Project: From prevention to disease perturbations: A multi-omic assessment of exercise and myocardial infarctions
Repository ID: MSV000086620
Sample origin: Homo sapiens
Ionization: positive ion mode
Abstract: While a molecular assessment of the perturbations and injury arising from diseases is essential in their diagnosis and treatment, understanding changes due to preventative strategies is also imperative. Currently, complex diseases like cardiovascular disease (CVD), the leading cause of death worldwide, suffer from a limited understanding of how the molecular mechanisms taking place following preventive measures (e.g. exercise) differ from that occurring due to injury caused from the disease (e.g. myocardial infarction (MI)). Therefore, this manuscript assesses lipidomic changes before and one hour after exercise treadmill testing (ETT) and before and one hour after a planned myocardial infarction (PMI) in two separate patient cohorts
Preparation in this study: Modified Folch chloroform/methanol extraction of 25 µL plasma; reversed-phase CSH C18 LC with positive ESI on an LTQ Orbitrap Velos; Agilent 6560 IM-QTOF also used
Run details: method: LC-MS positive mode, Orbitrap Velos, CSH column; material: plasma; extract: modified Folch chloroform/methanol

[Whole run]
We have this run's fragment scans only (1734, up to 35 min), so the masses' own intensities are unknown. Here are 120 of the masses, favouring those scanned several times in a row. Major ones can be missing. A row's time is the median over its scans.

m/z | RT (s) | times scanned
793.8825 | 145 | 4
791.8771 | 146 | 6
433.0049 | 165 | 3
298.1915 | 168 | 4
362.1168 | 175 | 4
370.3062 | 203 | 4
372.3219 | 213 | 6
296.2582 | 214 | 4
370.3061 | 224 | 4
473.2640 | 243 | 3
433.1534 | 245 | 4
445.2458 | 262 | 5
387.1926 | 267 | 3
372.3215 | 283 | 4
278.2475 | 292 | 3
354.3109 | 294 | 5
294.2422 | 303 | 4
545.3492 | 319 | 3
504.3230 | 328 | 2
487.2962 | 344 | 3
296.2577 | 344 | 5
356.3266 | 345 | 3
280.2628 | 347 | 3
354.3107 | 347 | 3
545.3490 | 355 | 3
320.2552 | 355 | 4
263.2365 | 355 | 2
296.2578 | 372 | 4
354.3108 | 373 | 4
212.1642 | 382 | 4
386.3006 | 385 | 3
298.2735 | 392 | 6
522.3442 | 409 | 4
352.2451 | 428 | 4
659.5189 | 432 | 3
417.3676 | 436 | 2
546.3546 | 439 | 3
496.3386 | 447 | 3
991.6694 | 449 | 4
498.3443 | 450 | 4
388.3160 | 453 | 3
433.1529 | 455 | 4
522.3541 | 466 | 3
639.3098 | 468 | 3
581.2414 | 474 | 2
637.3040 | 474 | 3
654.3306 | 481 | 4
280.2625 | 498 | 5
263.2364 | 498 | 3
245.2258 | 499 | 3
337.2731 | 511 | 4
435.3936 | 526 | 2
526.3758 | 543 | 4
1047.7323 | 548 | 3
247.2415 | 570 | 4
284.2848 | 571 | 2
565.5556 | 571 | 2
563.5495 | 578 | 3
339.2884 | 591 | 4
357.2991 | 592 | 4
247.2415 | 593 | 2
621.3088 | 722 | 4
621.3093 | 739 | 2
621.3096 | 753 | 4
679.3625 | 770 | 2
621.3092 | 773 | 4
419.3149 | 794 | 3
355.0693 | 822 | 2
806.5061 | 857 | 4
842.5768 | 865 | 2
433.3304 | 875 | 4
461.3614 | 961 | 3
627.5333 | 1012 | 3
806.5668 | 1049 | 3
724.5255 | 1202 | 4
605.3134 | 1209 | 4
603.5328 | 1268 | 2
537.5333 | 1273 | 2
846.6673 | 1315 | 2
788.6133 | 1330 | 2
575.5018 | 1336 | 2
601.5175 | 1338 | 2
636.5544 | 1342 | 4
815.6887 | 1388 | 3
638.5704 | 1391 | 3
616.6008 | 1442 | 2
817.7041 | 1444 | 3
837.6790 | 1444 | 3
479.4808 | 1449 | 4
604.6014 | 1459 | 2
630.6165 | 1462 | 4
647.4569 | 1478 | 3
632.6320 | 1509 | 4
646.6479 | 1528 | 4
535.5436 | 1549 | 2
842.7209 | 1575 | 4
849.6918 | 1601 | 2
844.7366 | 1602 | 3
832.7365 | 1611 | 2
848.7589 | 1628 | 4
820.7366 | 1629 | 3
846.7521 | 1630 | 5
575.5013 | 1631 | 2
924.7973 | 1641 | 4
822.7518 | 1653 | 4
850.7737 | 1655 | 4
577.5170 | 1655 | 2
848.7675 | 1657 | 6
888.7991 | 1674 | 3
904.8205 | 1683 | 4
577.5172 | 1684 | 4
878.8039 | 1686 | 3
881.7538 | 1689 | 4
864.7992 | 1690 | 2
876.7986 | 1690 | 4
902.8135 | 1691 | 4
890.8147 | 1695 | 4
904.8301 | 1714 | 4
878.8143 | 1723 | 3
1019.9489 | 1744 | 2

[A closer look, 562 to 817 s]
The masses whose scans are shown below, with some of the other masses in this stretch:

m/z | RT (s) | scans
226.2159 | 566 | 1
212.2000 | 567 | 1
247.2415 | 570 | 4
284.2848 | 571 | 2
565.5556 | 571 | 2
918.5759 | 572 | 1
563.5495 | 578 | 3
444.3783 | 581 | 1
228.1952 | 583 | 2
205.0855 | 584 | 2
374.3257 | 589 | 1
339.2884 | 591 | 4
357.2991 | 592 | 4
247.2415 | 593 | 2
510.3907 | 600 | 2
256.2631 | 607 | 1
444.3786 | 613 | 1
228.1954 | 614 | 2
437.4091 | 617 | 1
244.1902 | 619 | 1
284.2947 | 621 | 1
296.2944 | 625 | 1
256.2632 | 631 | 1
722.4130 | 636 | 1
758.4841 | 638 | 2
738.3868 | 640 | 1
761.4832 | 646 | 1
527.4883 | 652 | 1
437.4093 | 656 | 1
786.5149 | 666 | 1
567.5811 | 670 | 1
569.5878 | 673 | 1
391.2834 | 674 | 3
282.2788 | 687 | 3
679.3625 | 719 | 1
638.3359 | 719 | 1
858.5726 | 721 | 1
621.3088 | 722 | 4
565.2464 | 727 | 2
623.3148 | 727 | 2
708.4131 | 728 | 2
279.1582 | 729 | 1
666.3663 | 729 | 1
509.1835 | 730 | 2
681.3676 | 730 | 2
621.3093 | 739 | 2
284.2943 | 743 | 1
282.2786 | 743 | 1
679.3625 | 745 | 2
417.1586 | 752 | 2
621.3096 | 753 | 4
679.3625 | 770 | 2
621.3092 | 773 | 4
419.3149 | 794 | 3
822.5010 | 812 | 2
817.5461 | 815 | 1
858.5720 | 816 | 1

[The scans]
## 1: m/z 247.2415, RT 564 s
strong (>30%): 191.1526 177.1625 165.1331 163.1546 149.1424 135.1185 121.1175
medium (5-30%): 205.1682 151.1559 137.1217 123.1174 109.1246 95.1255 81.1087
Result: Best ion formula, uncertain: C18H31+. This scan alone may not settle the call. Much of the strong signal is not assigned to this ion.

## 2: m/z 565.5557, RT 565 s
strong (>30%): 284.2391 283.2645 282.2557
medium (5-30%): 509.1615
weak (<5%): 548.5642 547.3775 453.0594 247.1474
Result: Best ion formula, uncertain: C36H71N2O2+. What was isolated is the M+2 isotope of that ion.

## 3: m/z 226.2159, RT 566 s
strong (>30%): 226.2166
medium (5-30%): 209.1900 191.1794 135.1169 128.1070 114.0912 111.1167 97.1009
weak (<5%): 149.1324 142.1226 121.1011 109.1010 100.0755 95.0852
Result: Ion formula C14H28NO+; adduct and structure open. Class: Fatty Acyls.
Peak assignments:
  95.0852 C7H11+ (loss of C7H17NO)
  97.1009 C7H13+ (loss of C7H15NO)
  100.0755 C5H10NO+ (loss of C9H18)
  109.1010 C8H13+ (loss of C6H15NO)
  111.1167 C8H15+ (loss of C6H13NO)
  114.0912 C6H12NO+ (loss of C8H16)
  121.1011 C9H13+
  128.1070 C7H14NO+ (loss of C7H14)
  142.1226 C8H16NO+ (loss of C6H12)
  149.1324 C11H17+
  191.1794 C14H23+ (loss of H2O + NH3)
  209.1900 C14H25O+ (loss of NH3)
  226.2166 precursor

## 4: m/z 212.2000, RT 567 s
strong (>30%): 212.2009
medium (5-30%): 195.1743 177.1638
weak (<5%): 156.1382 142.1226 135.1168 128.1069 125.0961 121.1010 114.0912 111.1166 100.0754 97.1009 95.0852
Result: Level 3: related to the [M+H]+ ion of delta-Tridecalactone, CCCCCCCCC1CCCC(=O)O1, with +HN -O (-0.9840 Da). 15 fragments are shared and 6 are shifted. Ion C13H26NO+, neutral C13H25NO. Probably O replaced by NH (such as acid to amide); the site is not known. The formula is firmer than the structure.
Peak assignments:
  95.0852 C7H11+ (loss of C6H15NO)
  97.1009 C7H13+ (loss of C6H13NO)
  100.0754 C5H10NO+ (loss of C8H16)
  111.1166 C8H15+ (loss of C5H11NO)
  114.0912 C6H12NO+ (loss of C7H14)
  125.0961 C8H13O+ (loss of C5H13N)
  128.1069 C7H14NO+ (loss of C6H12)
  135.1168 C10H15+
  142.1226 C8H16NO+ (loss of C5H10)
  156.1382 C9H18NO+ (loss of C4H8)
  177.1638 C13H21+ (loss of H2O + NH3)
  195.1743 C13H23O+ (loss of NH3)
  212.2009 precursor

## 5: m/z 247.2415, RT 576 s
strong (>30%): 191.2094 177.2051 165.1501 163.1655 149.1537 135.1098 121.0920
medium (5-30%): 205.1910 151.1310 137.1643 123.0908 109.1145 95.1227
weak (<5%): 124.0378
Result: Ion formula C18H31+; adduct and structure open. This scan alone may not settle the call. Much of the strong signal is not assigned to this ion.

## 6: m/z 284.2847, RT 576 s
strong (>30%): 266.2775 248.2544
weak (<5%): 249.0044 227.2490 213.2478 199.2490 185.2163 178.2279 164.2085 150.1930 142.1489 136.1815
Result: Best ion formula, uncertain: C18H36NO+. What was isolated is the M+2 isotope of that ion.

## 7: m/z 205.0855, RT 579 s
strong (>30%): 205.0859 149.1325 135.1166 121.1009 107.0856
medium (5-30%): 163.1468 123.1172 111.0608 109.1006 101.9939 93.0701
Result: Ion formula C12H13O3+; adduct and structure open.

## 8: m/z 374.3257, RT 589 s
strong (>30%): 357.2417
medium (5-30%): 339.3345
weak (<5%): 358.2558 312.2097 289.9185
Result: Best ion formula, uncertain: C21H44NO4+. This ion alone may not settle the call. Much of the strong signal is not assigned to this ion.

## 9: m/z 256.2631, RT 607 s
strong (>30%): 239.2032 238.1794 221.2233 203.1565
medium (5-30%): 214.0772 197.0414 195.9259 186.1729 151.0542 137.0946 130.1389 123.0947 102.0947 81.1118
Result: Best ion formula, uncertain: C16H34NO+. This scan alone may not settle the call. Much of the strong signal is not assigned to this ion.

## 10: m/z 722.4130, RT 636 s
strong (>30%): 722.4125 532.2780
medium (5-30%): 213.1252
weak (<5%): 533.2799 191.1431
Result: Tentatively Antioxidant TH-1790, Cc1cc(C(C)(C)C)c(O)c(C)c1Cn1c(=O)n(Cc2c(C)cc(C(C)(C)C)c(O)c2C)c(=O)n(Cc2c(C)cc(C(C)(C)C)c(O)c2C)c1=O (C42H57N3O6, [M+Na]+). Class: Benzene and substituted derivatives.
Possible structures for C42H57N3O6 [M+Na]+ (probability):
  Antioxidant TH-1790, Cc1cc(C(C)(C)C)c(O)c(C)c1Cn1c(=O)n(Cc2c(C)cc(C(C)(C)C)c(O)c2C)c(=O)n(Cc2c(C)cc(C(C)(C)C)c(O)c2C)c1=O 57%
  CCc1cc(Cn2c(=O)n(Cc3cc(CC)c(O)c(C(C)(C)C)c3)c(=O)n(Cc3cc(CC)c(O)c(C(C)(C)C)c3)c2=O)cc(C(C)(C)C)c1O 4%
  CC(C)c1cc(Cn2c(=O)n(Cc3cc(C(C)C)c(O)c(C(C)C)c3)c(=O)n(Cc3cc(C(C)C)c(O)c(C(C)C)c3)c2=O)cc(C(C)C)c1O 4%
  none of these 35%
Peak assignments:
  191.1431 C13H19O+
  213.1252 C13H18NaO+
  532.2780 C29H39N3NaO5+ (loss of C13H18O)
  722.4125 precursor

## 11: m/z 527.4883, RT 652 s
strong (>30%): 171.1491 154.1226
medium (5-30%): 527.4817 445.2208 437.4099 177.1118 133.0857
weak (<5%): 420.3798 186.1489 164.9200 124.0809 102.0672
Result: Low-mass fragments fit 171.1491 C9H19N2O+, 154.1226 C9H16NO+, 133.0857 C6H13O3+. Candidate ion formulas, none certain: C30H63N4O3+ 0.08. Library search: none.

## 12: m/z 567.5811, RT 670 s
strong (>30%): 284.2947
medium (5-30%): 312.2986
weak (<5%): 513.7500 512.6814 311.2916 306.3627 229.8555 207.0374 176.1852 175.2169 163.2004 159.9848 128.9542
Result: Ion formula C36H75N2O2+; adduct and structure open. This scan alone may not settle the call.
Peak assignments:
  284.2947 C18H38NO+

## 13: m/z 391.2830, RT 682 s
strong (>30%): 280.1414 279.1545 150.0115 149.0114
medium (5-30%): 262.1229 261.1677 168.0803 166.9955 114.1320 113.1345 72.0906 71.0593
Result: Best ion formula, uncertain: C24H39O4+. This scan alone may not settle the call. Much of the strong signal is not assigned to this ion.

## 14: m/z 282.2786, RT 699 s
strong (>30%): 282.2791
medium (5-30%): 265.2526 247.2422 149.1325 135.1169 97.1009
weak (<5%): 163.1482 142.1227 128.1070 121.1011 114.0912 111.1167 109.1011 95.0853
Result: A weak lead: FA 18:1 amide, C18H35NO, [M+H]+.
Peak assignments:
  95.0853 C7H11+ (loss of C11H25NO)
  97.1009 C7H13+ (loss of C11H23NO)
  109.1011 C8H13+ (loss of C10H23NO)
  111.1167 C8H15+ (loss of C10H21NO)
  114.0912 C6H12NO+ (loss of C12H24)
  121.1011 C9H13+
  128.1070 C7H14NO+ (loss of C11H22)
  135.1169 C10H15+
  142.1227 C8H16NO+ (loss of C10H20)
  149.1325 C11H17+
  247.2422 C18H31+ (loss of H2O + NH3)
  265.2526 C18H33O+ (loss of NH3)
  282.2791 precursor

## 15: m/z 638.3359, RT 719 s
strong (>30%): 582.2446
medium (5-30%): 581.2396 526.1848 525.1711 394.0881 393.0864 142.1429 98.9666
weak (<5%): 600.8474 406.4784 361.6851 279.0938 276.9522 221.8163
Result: Best ion formula, uncertain: C33H54NO7P2+. This ion alone may not settle the call. Much of the strong signal is not assigned to this ion.

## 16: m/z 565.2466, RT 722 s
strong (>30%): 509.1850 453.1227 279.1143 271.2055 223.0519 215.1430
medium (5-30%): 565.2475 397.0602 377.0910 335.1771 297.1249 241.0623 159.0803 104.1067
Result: Best ion formula, uncertain: C29H43O7P2+.
Peak assignments:
  159.0803 C11H11O+
  215.1430 C15H19O+
  223.0519 C11H12O3P+
  241.0623 C11H14O4P+
  271.2055 C19H27O+
  279.1143 C15H20O3P+
  297.1249 C15H22O4P+
  335.1771 C19H28O3P+
  377.0910 C15H23O7P2+ (loss of C14H20)
  397.0602 C17H19O7P2+ (loss of C12H24)
  453.1227 C21H27O7P2+ (loss of C8H16)
  509.1850 C25H35O7P2+ (loss of C4H8)
  565.2475 precursor

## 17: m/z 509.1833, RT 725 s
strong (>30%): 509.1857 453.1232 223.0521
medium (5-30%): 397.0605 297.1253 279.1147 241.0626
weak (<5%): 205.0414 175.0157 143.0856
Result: Likely metal adduct ion.

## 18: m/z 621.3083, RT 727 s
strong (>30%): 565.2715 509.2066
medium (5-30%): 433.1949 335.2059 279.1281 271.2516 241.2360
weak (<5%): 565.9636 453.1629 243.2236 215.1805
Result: Ion formula C33H51O7P2+; adduct and structure open. This scan alone may not settle the call. Much of the strong signal is not assigned to this ion.

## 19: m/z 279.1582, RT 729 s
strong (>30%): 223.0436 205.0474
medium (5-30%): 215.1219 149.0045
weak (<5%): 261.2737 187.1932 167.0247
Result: Ion formula C16H23O4+; adduct and structure open. This scan alone may not settle the call. Much of the strong signal is not assigned to this ion.

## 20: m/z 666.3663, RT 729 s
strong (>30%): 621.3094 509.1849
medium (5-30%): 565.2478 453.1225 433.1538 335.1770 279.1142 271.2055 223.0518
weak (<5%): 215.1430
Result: Mass differences fit C2H7N to 621.3094. Candidate ion formulas, none certain: C35H58NO7P2+ 0.44; C29H57NNaO14+ 0.08. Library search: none.

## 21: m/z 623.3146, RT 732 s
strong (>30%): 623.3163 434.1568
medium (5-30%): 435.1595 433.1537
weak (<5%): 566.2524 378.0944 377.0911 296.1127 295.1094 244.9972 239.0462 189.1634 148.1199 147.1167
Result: Best ion formula, uncertain: C33H51O7P2+. What was isolated is the M+2 isotope of that ion.

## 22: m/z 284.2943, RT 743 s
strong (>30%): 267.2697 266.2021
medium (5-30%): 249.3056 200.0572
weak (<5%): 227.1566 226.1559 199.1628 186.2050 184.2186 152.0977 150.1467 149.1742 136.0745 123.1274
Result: Best ion formula, uncertain: C18H38NO+.

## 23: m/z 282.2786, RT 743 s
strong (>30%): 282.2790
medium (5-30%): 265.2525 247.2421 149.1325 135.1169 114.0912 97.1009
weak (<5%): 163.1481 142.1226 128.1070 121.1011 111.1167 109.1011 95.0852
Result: A weak lead: FA 18:1 amide, C18H35NO, [M+H]+.
Peak assignments:
  95.0852 C7H11+ (loss of C11H25NO)
  97.1009 C7H13+ (loss of C11H23NO)
  109.1011 C8H13+ (loss of C10H23NO)
  111.1167 C8H15+ (loss of C10H21NO)
  114.0912 C6H12NO+ (loss of C12H24)
  121.1011 C9H13+
  128.1070 C7H14NO+ (loss of C11H22)
  135.1169 C10H15+
  142.1226 C8H16NO+ (loss of C10H20)
  149.1325 C11H17+
  247.2421 C18H31+ (loss of H2O + NH3)
  265.2525 C18H33O+ (loss of NH3)
  282.2790 precursor

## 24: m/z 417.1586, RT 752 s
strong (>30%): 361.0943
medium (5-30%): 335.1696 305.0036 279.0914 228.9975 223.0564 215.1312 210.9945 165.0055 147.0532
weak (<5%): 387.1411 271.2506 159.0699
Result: Best ion formula, uncertain: C19H31O6P2+. This scan alone may not settle the call.

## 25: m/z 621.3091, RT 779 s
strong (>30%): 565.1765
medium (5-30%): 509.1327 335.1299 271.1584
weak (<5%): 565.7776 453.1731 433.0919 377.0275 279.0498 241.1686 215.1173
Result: Ion formula C33H51O7P2+; adduct and structure open. This scan alone may not settle the call. Much of the strong signal is not assigned to this ion.

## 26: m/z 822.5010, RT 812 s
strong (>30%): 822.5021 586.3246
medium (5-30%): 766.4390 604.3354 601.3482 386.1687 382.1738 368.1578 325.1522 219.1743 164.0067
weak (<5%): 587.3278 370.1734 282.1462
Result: Ion C48H69N3NaO7+, likely [M+Na]+ of C48H69N3O7; structure open.
Possible structures for C48H69N3O7 [M+Na]+ (probability):
  CC(C)(C)c1cc(Cn2c(=O)n(Cc3cc(C(C)(C)C)c(O)c(C(C)(C)C)c3)c(=O)n(Cc3cc(C(C)(C)C)c(O)c(C(C)(C)CO)c3)c2=O)cc(C(C)(C)C)c1O (in silico) 7%
  CC(C)(C)c1cc(Cn2c(=O)n(Cc3cc(C(C)(C)C)c(O)c(C(C)(C)C)c3)c(=O)n(C(O)c3cc(C(C)(C)C)c(O)c(C(C)(C)C)c3)c2=O)cc(C(C)(C)C)c1O (in silico) 4%
  CC(C)(C)c1cc(Cn2c(=O)n(Cc3cc(C(C)(C)C)c(O)c(C(C)(C)C)c3)c(=O)n(Cc3cc(C(C)(C)C)c(O)c(C(C)(C)C)c3O)c2=O)cc(C(C)(C)C)c1O (in silico) 4%
  none of these 85%
Peak assignments:
  164.0067 C4H3N3NaO3+
  219.1743 C15H23O+
  282.1462 C16H21NNaO2+
  325.1522 C17H22N2NaO3+
  368.1578 C18H23N3NaO4+
  370.1734 C18H25N3NaO4+
  382.1738 C19H25N3NaO4+
  386.1687 C18H25N3NaO5+
  586.3246 C33H45N3NaO5+
  766.4390 C44H61N3NaO7+ (loss of C4H8)
  822.5021 precursor

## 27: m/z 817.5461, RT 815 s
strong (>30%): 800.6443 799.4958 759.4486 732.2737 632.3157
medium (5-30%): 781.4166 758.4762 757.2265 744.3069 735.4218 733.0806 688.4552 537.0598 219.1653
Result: Comes out with scan 26, and the two masses fit one molecule, C48H69N3O7, as [M+Na]+ there and [M+NH4]+ here. That would make the ion C48H73N4O7+.

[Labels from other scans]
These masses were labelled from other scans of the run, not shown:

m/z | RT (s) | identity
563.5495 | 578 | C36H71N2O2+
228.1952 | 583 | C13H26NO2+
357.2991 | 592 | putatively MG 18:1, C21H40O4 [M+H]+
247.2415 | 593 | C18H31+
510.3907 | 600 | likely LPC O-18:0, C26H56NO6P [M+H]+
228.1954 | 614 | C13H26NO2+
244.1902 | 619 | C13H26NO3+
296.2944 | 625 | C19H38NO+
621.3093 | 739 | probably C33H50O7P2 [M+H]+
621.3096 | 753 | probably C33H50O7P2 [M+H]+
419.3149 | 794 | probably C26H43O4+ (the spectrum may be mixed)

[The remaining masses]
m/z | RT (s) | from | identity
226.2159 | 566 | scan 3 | C14H28NO+
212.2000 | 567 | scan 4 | probably C13H25NO [M+H]+
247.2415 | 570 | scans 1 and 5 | tentatively C18H31+ (the spectrum may be mixed)
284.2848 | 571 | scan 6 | perhaps an isotope peak of C18H36NO+
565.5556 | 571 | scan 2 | perhaps an isotope peak of C36H71N2O2+
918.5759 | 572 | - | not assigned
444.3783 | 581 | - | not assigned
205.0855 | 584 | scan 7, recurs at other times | probably C12H13O3+ (perhaps background, or a peak's tail)
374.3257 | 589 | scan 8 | tentatively C21H44NO4+ (the spectrum may be mixed)
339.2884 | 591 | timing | probably [M+H-H2O]+ of the molecule that gives 357.2991 (putatively MG 18:1)
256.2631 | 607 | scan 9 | tentatively C16H34NO+ (the spectrum may be mixed)
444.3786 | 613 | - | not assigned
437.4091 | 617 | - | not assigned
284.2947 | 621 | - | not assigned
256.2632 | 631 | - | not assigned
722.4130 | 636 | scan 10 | tentatively Antioxidant TH-1790, C42H57N3O6 [M+Na]+, usually a lab contaminant
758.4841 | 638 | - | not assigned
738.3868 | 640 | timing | probably [M+K]+ of the molecule that gives 722.4130 (tentatively Antioxidant TH-1790), usually a lab contaminant
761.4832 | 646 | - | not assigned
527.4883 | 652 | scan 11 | not assigned
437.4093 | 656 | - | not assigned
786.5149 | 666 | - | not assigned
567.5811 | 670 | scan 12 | probably C36H75N2O2+
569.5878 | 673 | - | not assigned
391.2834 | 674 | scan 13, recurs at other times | tentatively C24H39O4+ (the spectrum may be mixed) (perhaps background, or a peak's tail)
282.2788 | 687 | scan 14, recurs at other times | tentatively FA 18:1 amide, C18H35NO [M+H]+, usually a lab contaminant (perhaps background, or a peak's tail)
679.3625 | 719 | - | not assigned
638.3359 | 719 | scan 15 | tentatively C33H54NO7P2+ (the spectrum may be mixed)
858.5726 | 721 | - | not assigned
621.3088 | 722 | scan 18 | probably C33H51O7P2+ (the spectrum may be mixed)
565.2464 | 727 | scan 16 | tentatively C29H43O7P2+
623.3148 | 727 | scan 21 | perhaps an isotope peak of C33H51O7P2+
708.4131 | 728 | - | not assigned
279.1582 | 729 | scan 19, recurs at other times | probably C16H23O4+ (the spectrum may be mixed) (perhaps background, or a peak's tail)
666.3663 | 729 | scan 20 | not assigned
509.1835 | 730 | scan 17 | probably a metal adduct ion
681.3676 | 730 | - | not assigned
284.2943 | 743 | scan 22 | tentatively C18H38NO+
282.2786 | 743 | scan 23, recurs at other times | tentatively FA 18:1 amide, C18H35NO [M+H]+, usually a lab contaminant (perhaps background, or a peak's tail)
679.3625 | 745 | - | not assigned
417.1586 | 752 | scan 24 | tentatively C19H31O6P2+
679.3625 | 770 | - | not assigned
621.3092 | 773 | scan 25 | probably C33H51O7P2+ (the spectrum may be mixed)
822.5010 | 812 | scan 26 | probably C48H69N3O7 [M+Na]+
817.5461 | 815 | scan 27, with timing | probably [M+NH4]+ of the molecule that gives 822.5010 (C48H69N3O7)
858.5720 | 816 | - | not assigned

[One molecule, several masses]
- At 592 s, 2 masses probably come from one molecule, putatively MG 18:1 (C21H40O4): 357.2991 [M+H]+ and 339.2884 [M+H-H2O]+.
- At 636 s, 2 masses probably come from one molecule, tentatively Antioxidant TH-1790 (C42H57N3O6), usually a lab contaminant: 722.4130 [M+Na]+ and 738.3868 [M+K]+.
- At 812 s, 2 masses probably come from one molecule, C48H69N3O7: 822.5010 [M+Na]+ and 817.5461 [M+NH4]+.